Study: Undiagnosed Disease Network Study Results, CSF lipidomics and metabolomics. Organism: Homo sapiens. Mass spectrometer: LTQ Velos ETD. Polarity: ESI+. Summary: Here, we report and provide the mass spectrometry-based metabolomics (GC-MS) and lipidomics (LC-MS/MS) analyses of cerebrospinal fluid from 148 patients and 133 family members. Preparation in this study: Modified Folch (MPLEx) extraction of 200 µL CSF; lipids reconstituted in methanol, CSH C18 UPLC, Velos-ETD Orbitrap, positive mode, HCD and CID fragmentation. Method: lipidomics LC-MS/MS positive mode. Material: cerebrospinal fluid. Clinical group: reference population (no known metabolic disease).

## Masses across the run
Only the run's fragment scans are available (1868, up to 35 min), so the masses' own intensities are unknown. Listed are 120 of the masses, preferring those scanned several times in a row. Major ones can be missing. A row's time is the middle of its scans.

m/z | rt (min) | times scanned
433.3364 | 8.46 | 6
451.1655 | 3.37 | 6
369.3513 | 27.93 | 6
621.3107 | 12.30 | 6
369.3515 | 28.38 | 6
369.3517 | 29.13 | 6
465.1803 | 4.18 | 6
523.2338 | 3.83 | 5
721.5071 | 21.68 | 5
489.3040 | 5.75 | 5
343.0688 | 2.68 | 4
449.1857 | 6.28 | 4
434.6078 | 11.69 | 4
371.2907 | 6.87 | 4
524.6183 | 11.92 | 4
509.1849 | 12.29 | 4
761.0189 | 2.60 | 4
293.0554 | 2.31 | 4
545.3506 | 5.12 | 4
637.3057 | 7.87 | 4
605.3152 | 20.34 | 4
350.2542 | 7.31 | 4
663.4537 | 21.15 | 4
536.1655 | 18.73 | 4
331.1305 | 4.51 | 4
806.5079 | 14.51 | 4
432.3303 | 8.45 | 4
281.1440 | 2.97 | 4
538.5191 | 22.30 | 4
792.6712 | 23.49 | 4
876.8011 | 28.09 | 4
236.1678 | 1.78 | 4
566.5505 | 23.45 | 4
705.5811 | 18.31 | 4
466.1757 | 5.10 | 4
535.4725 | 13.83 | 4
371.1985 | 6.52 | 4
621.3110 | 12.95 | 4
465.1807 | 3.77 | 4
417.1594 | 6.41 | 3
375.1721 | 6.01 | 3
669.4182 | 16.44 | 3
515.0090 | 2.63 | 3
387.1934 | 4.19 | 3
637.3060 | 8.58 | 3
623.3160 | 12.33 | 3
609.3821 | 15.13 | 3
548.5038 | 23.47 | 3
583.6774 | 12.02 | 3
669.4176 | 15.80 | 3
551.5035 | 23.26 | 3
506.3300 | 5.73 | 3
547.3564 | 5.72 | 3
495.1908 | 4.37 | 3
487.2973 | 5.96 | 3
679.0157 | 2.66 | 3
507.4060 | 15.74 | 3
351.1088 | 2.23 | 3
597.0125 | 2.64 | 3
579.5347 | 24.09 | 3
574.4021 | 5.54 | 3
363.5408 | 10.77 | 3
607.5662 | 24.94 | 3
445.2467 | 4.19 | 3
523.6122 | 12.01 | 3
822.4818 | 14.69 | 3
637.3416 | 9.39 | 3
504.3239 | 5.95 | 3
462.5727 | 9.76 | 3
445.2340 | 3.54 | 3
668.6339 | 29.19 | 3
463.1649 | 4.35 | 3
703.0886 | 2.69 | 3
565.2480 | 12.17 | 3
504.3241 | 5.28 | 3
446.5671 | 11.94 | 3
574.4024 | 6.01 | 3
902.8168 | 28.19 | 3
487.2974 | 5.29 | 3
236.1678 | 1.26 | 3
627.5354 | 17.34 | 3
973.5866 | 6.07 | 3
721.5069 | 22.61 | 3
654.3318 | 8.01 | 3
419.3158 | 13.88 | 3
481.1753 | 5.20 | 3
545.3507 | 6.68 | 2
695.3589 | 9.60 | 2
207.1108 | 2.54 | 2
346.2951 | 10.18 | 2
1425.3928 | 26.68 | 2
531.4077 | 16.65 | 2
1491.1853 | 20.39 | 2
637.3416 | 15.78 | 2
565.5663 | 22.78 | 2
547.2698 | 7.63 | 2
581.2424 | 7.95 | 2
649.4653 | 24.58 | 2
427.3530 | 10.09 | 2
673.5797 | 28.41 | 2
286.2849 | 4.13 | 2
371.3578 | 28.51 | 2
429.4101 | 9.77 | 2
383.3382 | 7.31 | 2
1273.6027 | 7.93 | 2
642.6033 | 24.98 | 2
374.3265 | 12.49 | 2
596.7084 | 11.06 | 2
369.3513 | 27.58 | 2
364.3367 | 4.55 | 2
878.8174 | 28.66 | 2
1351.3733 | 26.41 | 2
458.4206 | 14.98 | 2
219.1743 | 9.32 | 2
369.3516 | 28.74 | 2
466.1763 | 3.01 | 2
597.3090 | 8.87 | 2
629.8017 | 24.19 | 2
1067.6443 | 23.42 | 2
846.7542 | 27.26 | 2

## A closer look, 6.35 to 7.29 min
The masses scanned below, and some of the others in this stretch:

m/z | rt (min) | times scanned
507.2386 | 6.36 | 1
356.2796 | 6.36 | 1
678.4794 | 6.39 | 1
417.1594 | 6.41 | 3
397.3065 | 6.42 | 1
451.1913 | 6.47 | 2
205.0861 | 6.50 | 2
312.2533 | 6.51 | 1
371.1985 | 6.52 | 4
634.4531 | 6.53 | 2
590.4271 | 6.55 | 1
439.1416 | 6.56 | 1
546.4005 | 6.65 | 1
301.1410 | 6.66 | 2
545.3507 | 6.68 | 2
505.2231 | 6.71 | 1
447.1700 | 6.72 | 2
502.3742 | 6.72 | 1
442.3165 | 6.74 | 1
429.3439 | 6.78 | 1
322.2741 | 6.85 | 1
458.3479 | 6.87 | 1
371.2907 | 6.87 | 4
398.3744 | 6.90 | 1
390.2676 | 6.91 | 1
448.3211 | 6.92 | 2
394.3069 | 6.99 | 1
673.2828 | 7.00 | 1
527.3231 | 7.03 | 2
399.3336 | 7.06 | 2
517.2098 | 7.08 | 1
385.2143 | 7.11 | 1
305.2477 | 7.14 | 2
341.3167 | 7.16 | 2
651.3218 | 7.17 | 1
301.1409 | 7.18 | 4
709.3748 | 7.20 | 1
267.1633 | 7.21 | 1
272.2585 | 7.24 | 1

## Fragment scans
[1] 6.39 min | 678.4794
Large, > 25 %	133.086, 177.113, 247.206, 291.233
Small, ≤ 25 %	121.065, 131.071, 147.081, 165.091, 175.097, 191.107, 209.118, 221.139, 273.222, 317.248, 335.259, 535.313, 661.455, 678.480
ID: Tentatively CCCCCCCCCc1ccc(OCCOCCOCCOCCOCCOCCOCCOCCOCCOCCO)cc1 or a related isomer (C35H64O11, [M+NH4]+). Class: Phenol ethers.
Structure candidates for C35H64O11 [M+NH4]+, most likely first: CCCCCCCCCc1ccc(OCCOCCOCCOCCOCCOCCOCCOCCOCCOCCO)cc1, p=0.34; CC(C)CC(C)CC(C)c1ccc(OCCOCCOCCOCCOCCOCCOCCOCCOCCOCCO)cc1, p=0.06; CCC(C)CCC(CC)c1ccc(OCCOCCOCCOCCOCCOCCOCCOCCOCCOCCO)cc1, p=0.06; CCCCCCC(C)(C)c1ccc(OCCOCCOCCOCCOCCOCCOCCOCCOCCOCCO)cc1, p=0.04; CC(C)CCCCCCc1ccc(OCCOCCOCCOCCOCCOCCOCCOCCOCCOCCO)cc1, p=0.03; none of these, p=0.47
Assigned peaks: m/z 678.480 C35H68NO11+ precursor; m/z 661.455 C35H65O11+ (loss of NH3); m/z 535.313 C26H47O11+; m/z 335.259 C21H35O3+; m/z 317.248 C21H33O2+; m/z 291.233 C19H31O2+; m/z 273.222 C19H29O+; m/z 247.206 C17H27O+; m/z 221.139 C10H21O5+; m/z 209.118 C12H17O3+; m/z 191.107 C12H15O2+; m/z 177.113 C8H17O4+; m/z 175.097 C8H15O4+; m/z 165.091 C10H13O2+; m/z 147.081 C10H11O+; m/z 133.086 C6H13O3+; m/z 131.071 C6H11O3+; m/z 121.065 C8H9O+

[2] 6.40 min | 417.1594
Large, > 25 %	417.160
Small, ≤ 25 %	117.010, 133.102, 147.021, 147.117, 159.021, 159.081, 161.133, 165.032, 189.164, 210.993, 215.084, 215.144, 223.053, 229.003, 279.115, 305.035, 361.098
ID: [M+H]+ of C19H30O6P2; best candidate, uncertain: CC(C)(C)c1ccc(OP2OCC3(COP(O)OC3)CO2)c(C(C)(C)C)c1.
Structure candidates for C19H30O6P2 [M+H]+, most likely first: CC(C)(C)c1ccc(OP2OCC3(COP(O)OC3)CO2)c(C(C)(C)C)c1, p=0.58; none of these, p=0.42
Assigned peaks: m/z 417.160 C19H31O6P2+ precursor; m/z 361.098 C15H23O6P2+ (loss of C4H8); m/z 305.035 C11H15O6P2+; m/z 279.115 C15H20O3P+; m/z 229.003 C5H11O6P2+; m/z 223.053 C11H12O3P+; m/z 215.144 C15H19O+; m/z 215.084 C10H16O3P+; m/z 210.993 C5H9O5P2+; m/z 189.164 C14H21+; m/z 161.133 C12H17+; m/z 159.081 C11H11O+; m/z 159.021 C6H8O3P+; m/z 147.117 C11H15+; m/z 147.021 C5H8O3P+; m/z 133.102 C10H13+

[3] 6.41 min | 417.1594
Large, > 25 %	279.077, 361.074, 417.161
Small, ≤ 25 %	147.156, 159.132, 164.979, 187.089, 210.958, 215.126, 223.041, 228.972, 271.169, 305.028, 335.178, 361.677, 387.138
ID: Best ion formula, uncertain: C19H31O6P2+. A better scan would help confirm this. Some main peaks are unassigned, so the spectrum may be mixed.

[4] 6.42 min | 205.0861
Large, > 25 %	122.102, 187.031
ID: Best ion formula, uncertain: C12H13O3+. A better scan would help confirm this.

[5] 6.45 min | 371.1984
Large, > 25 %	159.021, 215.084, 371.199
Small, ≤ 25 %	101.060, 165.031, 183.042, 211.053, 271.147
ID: Likely metal adduct ion.

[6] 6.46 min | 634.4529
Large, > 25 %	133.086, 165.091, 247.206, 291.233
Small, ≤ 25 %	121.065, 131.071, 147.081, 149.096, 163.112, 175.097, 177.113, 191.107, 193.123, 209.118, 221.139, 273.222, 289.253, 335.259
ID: [M+NH4]+ of C33H60O10; best candidate, uncertain: Nonoxynol-9, CCCCCCCCCc1ccc(OCCOCCOCCOCCOCCOCCOCCOCCOCCO)cc1. Class: Phenol ethers.
Structure candidates for C33H60O10 [M+NH4]+, most likely first: Nonoxynol-9, CCCCCCCCCc1ccc(OCCOCCOCCOCCOCCOCCOCCOCCOCCO)cc1, p=0.52; CCC(C)CCC(CC)c1ccc(OCCOCCOCCOCCOCCOCCOCCOCCOCCO)cc1, p=0.07; CCC(C)CC(C)(CC)c1ccc(OCCOCCOCCOCCOCCOCCOCCOCCOCCO)cc1, p=0.06; CCCCCCC(C)(C)c1ccc(OCCOCCOCCOCCOCCOCCOCCOCCOCCO)cc1, p=0.05; none of these, p=0.30
Assigned peaks: m/z 335.259 C21H35O3+; m/z 291.233 C19H31O2+; m/z 273.222 C19H29O+; m/z 247.206 C17H27O+; m/z 209.118 C12H17O3+; m/z 191.107 C12H15O2+; m/z 177.113 C8H17O4+; m/z 165.091 C10H13O2+; m/z 163.112 C11H15O+; m/z 149.096 C10H13O+; m/z 147.081 C10H11O+; m/z 133.086 C6H13O3+; m/z 131.071 C6H11O3+; m/z 121.065 C8H9O+

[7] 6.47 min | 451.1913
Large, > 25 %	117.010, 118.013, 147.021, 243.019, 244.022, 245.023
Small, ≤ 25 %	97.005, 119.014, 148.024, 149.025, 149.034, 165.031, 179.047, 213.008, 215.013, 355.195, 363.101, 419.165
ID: Losses from the precursor: CH4O to 419.165.

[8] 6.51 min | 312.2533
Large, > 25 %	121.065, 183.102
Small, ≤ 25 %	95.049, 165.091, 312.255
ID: [M+NH4]+ of C18H30O3; best candidate, uncertain: NP-40, CC(C)(C)CC(C)(C)c1ccc(OCCOCCO)cc1.
Structure candidates for C18H30O3 [M+NH4]+, most likely first: NP-40, CC(C)(C)CC(C)(C)c1ccc(OCCOCCO)cc1, p=0.50; none of these, p=0.50
Assigned peaks: m/z 312.255 C18H34NO3+ precursor; m/z 183.102 C10H15O3+; m/z 165.091 C10H13O2+; m/z 121.065 C8H9O+; m/z 95.049 C6H7O+

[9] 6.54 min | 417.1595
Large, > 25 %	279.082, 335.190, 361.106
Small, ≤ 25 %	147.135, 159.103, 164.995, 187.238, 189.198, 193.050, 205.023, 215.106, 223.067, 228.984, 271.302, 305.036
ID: Best ion formula, uncertain: C19H31O6P2+. A better scan would help confirm this. Some main peaks are unassigned, so the spectrum may be mixed.

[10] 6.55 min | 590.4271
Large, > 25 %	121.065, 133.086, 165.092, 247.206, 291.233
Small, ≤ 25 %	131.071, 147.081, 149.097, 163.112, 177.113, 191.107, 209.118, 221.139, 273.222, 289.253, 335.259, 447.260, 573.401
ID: Tentatively CCCCCCCCCc1ccc(OCCOCCOCCOCCOCCOCCOCCOCCO)cc1 or a related isomer (C31H56O9, [M+NH4]+).
Structure candidates for C31H56O9 [M+NH4]+, most likely first: CCCCCCCCCc1ccc(OCCOCCOCCOCCOCCOCCOCCOCCO)cc1, p=0.32; CCCCCCC(C)(C)c1ccc(OCCOCCOCCOCCOCCOCCOCCOCCO)cc1, p=0.06; CCC(C)CCC(CC)c1ccc(OCCOCCOCCOCCOCCOCCOCCOCCO)cc1, p=0.04; CCCCC(CCCC)c1ccc(OCCOCCOCCOCCOCCOCCOCCOCCO)cc1, p=0.04; CCCCCC(C)(CC)c1ccc(OCCOCCOCCOCCOCCOCCOCCOCCO)cc1, p=0.03; none of these, p=0.51
Assigned peaks: m/z 447.260 C22H39O9+; m/z 291.233 C19H31O2+; m/z 273.222 C19H29O+; m/z 247.206 C17H27O+; m/z 209.118 C12H17O3+; m/z 191.107 C12H15O2+; m/z 165.092 C10H13O2+; m/z 163.112 C11H15O+; m/z 149.097 C10H13O+; m/z 147.081 C10H11O+; m/z 131.071 C6H11O3+; m/z 121.065 C8H9O+

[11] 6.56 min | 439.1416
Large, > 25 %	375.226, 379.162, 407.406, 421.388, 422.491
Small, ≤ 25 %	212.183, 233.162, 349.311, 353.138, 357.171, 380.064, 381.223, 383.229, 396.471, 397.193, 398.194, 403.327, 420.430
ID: Best ion formula, uncertain: C19H30NaO6P2+. Another ion of the same compound would help confirm this.

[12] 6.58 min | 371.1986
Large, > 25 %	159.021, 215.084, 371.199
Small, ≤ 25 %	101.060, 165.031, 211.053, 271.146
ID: Likely metal adduct ion.

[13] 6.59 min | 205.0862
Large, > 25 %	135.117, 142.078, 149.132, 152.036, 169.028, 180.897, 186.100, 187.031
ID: Best ion formula, uncertain: C12H13O3+. A better scan would help confirm this.

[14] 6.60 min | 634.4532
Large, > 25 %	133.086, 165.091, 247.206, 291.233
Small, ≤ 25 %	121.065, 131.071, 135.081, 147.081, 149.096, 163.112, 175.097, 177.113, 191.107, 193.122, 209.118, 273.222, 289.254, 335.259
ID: [M+NH4]+ of C33H60O10; best candidate, uncertain: Nonoxynol-9, CCCCCCCCCc1ccc(OCCOCCOCCOCCOCCOCCOCCOCCOCCO)cc1. Class: Phenol ethers.
Structure candidates for C33H60O10 [M+NH4]+, most likely first: Nonoxynol-9, CCCCCCCCCc1ccc(OCCOCCOCCOCCOCCOCCOCCOCCOCCO)cc1, p=0.52; CCC(C)CCC(CC)c1ccc(OCCOCCOCCOCCOCCOCCOCCOCCOCCO)cc1, p=0.07; CCC(C)CC(C)(CC)c1ccc(OCCOCCOCCOCCOCCOCCOCCOCCOCCO)cc1, p=0.06; CCCCCCC(C)(C)c1ccc(OCCOCCOCCOCCOCCOCCOCCOCCOCCO)cc1, p=0.05; none of these, p=0.30
Assigned peaks: m/z 335.259 C21H35O3+; m/z 291.233 C19H31O2+; m/z 273.222 C19H29O+; m/z 247.206 C17H27O+; m/z 209.118 C12H17O3+; m/z 191.107 C12H15O2+; m/z 177.113 C8H17O4+; m/z 175.097 C8H15O4+; m/z 165.091 C10H13O2+; m/z 163.112 C11H15O+; m/z 149.096 C10H13O+; m/z 147.081 C10H11O+; m/z 135.081 C9H11O+; m/z 133.086 C6H13O3+; m/z 131.071 C6H11O3+; m/z 121.065 C8H9O+

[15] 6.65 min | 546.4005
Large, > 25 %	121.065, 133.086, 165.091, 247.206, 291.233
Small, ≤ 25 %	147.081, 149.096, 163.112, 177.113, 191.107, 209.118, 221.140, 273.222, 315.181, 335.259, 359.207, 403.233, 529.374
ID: Tentatively CCCCCCCCCc1ccc(OCCOCCOCCOCCOCCOCCOCCO)cc1 or a related isomer (C29H52O8, [M+NH4]+).
Structure candidates for C29H52O8 [M+NH4]+, most likely first: CCCCCCCCCc1ccc(OCCOCCOCCOCCOCCOCCOCCO)cc1, p=0.21; CCCCCCC(C)(C)c1ccc(OCCOCCOCCOCCOCCOCCOCCO)cc1, p=0.17; none of these, p=0.62
Assigned peaks: m/z 529.374 C29H53O8+ (loss of NH3); m/z 403.233 C20H35O8+; m/z 359.207 C18H31O7+; m/z 315.181 C16H27O6+; m/z 291.233 C19H31O2+; m/z 273.222 C19H29O+; m/z 247.206 C17H27O+; m/z 209.118 C12H17O3+; m/z 191.107 C12H15O2+; m/z 165.091 C10H13O2+; m/z 149.096 C10H13O+; m/z 147.081 C10H11O+; m/z 121.065 C8H9O+

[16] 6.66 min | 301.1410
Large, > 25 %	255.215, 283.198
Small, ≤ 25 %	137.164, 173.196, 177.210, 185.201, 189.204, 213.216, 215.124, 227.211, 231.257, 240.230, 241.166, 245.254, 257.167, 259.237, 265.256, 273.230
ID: Composition C16H22NaO4+; not identified further. Another ion of the same compound would help confirm this.

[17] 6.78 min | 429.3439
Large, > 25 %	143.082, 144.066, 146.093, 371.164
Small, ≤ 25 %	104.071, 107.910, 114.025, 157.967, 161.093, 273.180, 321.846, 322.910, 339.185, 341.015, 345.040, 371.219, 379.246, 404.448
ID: By mass alone: 146.093 C5H12N3O2+, 144.066 C6H10NO3+, 143.082 C6H11N2O2+, 104.071 C4H10NO2+.

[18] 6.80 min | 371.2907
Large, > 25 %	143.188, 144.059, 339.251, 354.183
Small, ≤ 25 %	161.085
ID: Composition C20H39N2O4+; not identified further. A better scan would help confirm this. Some main peaks are unassigned, so the spectrum may be mixed.

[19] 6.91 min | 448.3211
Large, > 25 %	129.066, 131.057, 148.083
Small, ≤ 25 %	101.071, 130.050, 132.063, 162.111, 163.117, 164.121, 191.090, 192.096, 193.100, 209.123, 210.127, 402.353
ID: By mass alone: 130.050 C5H8NO3+, 129.066 C5H9N2O2+, 101.071 C4H9N2O+.

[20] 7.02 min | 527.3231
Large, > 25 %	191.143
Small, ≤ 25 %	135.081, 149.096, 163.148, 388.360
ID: Formula candidates: C29H43N4O5+, score 0.12; C28H47O9+, score 0.12. By mass alone: 149.096 C10H13O+, 135.081 C9H11O+.

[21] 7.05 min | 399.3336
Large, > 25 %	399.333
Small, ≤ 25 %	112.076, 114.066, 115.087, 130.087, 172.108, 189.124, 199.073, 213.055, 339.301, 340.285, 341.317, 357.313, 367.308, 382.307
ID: Tentatively CCCCCCCCCCCCCC(=O)NC(CCCN=C(N)N)C(=O)OC or a related isomer (C21H42N4O3, [M+H]+). Class: Carboxylic acids and derivatives.
Assigned peaks: m/z 399.333 C21H43N4O3+ precursor; m/z 382.307 C21H40N3O3+ (loss of NH3); m/z 367.308 C20H39N4O2+ (loss of CH4O); m/z 357.313 C20H41N2O3+ (loss of CH2N2); m/z 341.317 C20H41N2O2+ (loss of CH2N2O); m/z 340.285 C20H38NO3+ (loss of CH5N3); m/z 339.301 C20H39N2O2+ (loss of CH4N2O); m/z 189.124 C8H17N2O3+; m/z 172.108 C7H14N3O2+; m/z 130.087 C6H12NO2+; m/z 115.087 C5H11N2O+

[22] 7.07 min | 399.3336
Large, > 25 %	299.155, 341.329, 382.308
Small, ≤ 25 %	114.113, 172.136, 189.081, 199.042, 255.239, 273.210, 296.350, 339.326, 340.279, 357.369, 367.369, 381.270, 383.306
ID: Tentatively CCCCCCCCCCCCCC(=O)NC(CCCN=C(N)N)C(=O)OC or a related isomer (C21H42N4O3, [M+H]+). Class: Carboxylic acids and derivatives. A better scan would help confirm this.
Assigned peaks: m/z 382.308 C21H40N3O3+ (loss of NH3); m/z 341.329 C19H41N4O+ (loss of C2H2O2)

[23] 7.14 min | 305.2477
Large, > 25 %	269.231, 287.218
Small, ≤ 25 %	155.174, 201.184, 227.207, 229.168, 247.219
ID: Composition C20H33O2+; not identified further. A better scan would help confirm this. Some main peaks are unassigned, so the spectrum may be mixed.

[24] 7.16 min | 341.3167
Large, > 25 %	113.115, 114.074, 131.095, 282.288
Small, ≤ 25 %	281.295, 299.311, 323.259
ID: Composition C20H41N2O2+; not identified further. A better scan would help confirm this. Some main peaks are unassigned, so the spectrum may be mixed.

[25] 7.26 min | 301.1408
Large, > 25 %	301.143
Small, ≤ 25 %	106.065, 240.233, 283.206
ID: Composition C16H22NaO4+; not identified further. Another ion of the same compound would help confirm this.

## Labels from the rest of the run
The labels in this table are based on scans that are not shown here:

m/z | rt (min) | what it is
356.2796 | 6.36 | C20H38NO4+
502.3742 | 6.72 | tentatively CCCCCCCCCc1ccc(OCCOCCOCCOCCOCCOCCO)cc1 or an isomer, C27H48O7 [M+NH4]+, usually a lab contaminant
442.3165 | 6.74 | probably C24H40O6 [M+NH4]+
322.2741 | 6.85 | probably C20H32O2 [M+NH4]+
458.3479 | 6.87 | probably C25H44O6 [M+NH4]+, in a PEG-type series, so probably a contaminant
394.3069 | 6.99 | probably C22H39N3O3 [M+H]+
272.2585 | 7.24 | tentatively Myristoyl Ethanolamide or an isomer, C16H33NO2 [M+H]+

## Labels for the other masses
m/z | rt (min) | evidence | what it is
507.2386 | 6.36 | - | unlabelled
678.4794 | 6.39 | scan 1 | tentatively CCCCCCCCCc1ccc(OCCOCCOCCOCCOCCOCCOCCOCCOCCOCCO)cc1 or an isomer, C35H64O11 [M+NH4]+, usually a lab contaminant
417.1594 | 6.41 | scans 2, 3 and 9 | tentatively CC(C)(C)c1ccc(OP2OCC3(COP(O)OC3)CO2)c(C(C)(C)C)c1, C19H30O6P2 [M+H]+, usually a lab contaminant
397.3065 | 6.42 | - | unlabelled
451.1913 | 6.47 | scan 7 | unlabelled
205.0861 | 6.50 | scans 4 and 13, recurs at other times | tentatively C12H13O3+ (perhaps background, or a peak's tail)
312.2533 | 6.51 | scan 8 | tentatively NP-40, C18H30O3 [M+NH4]+, usually a lab contaminant
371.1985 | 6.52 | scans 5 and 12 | probably a metal adduct ion
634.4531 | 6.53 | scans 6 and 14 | tentatively Nonoxynol-9, C33H60O10 [M+NH4]+, usually a lab contaminant
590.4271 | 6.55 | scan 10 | tentatively CCCCCCCCCc1ccc(OCCOCCOCCOCCOCCOCCOCCOCCO)cc1 or an isomer, C31H56O9 [M+NH4]+, usually a lab contaminant
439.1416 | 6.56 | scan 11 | tentatively C19H30NaO6P2+
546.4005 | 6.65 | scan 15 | tentatively CCCCCCCCCc1ccc(OCCOCCOCCOCCOCCOCCOCCO)cc1 or an isomer, C29H52O8 [M+NH4]+, usually a lab contaminant
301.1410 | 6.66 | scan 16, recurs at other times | probably C16H22NaO4+ (perhaps background, or a peak's tail)
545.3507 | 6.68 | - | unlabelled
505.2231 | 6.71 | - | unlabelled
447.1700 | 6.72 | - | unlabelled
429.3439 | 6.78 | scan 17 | unlabelled
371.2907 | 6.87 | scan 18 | probably C20H39N2O4+ (the spectrum may be mixed)
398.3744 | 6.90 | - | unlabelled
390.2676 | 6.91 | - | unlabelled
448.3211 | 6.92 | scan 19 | unlabelled
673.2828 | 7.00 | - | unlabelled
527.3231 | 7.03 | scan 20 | unlabelled
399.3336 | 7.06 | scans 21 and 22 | tentatively CCCCCCCCCCCCCC(=O)NC(CCCN=C(N)N)C(=O)OC or an isomer, C21H42N4O3 [M+H]+
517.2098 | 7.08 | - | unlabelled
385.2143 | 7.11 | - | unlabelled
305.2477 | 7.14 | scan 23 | probably C20H33O2+ (the spectrum may be mixed)
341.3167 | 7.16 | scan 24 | probably C20H41N2O2+ (the spectrum may be mixed)
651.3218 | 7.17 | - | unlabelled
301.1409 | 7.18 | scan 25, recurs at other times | probably C16H22NaO4+ (perhaps background, or a peak's tail)
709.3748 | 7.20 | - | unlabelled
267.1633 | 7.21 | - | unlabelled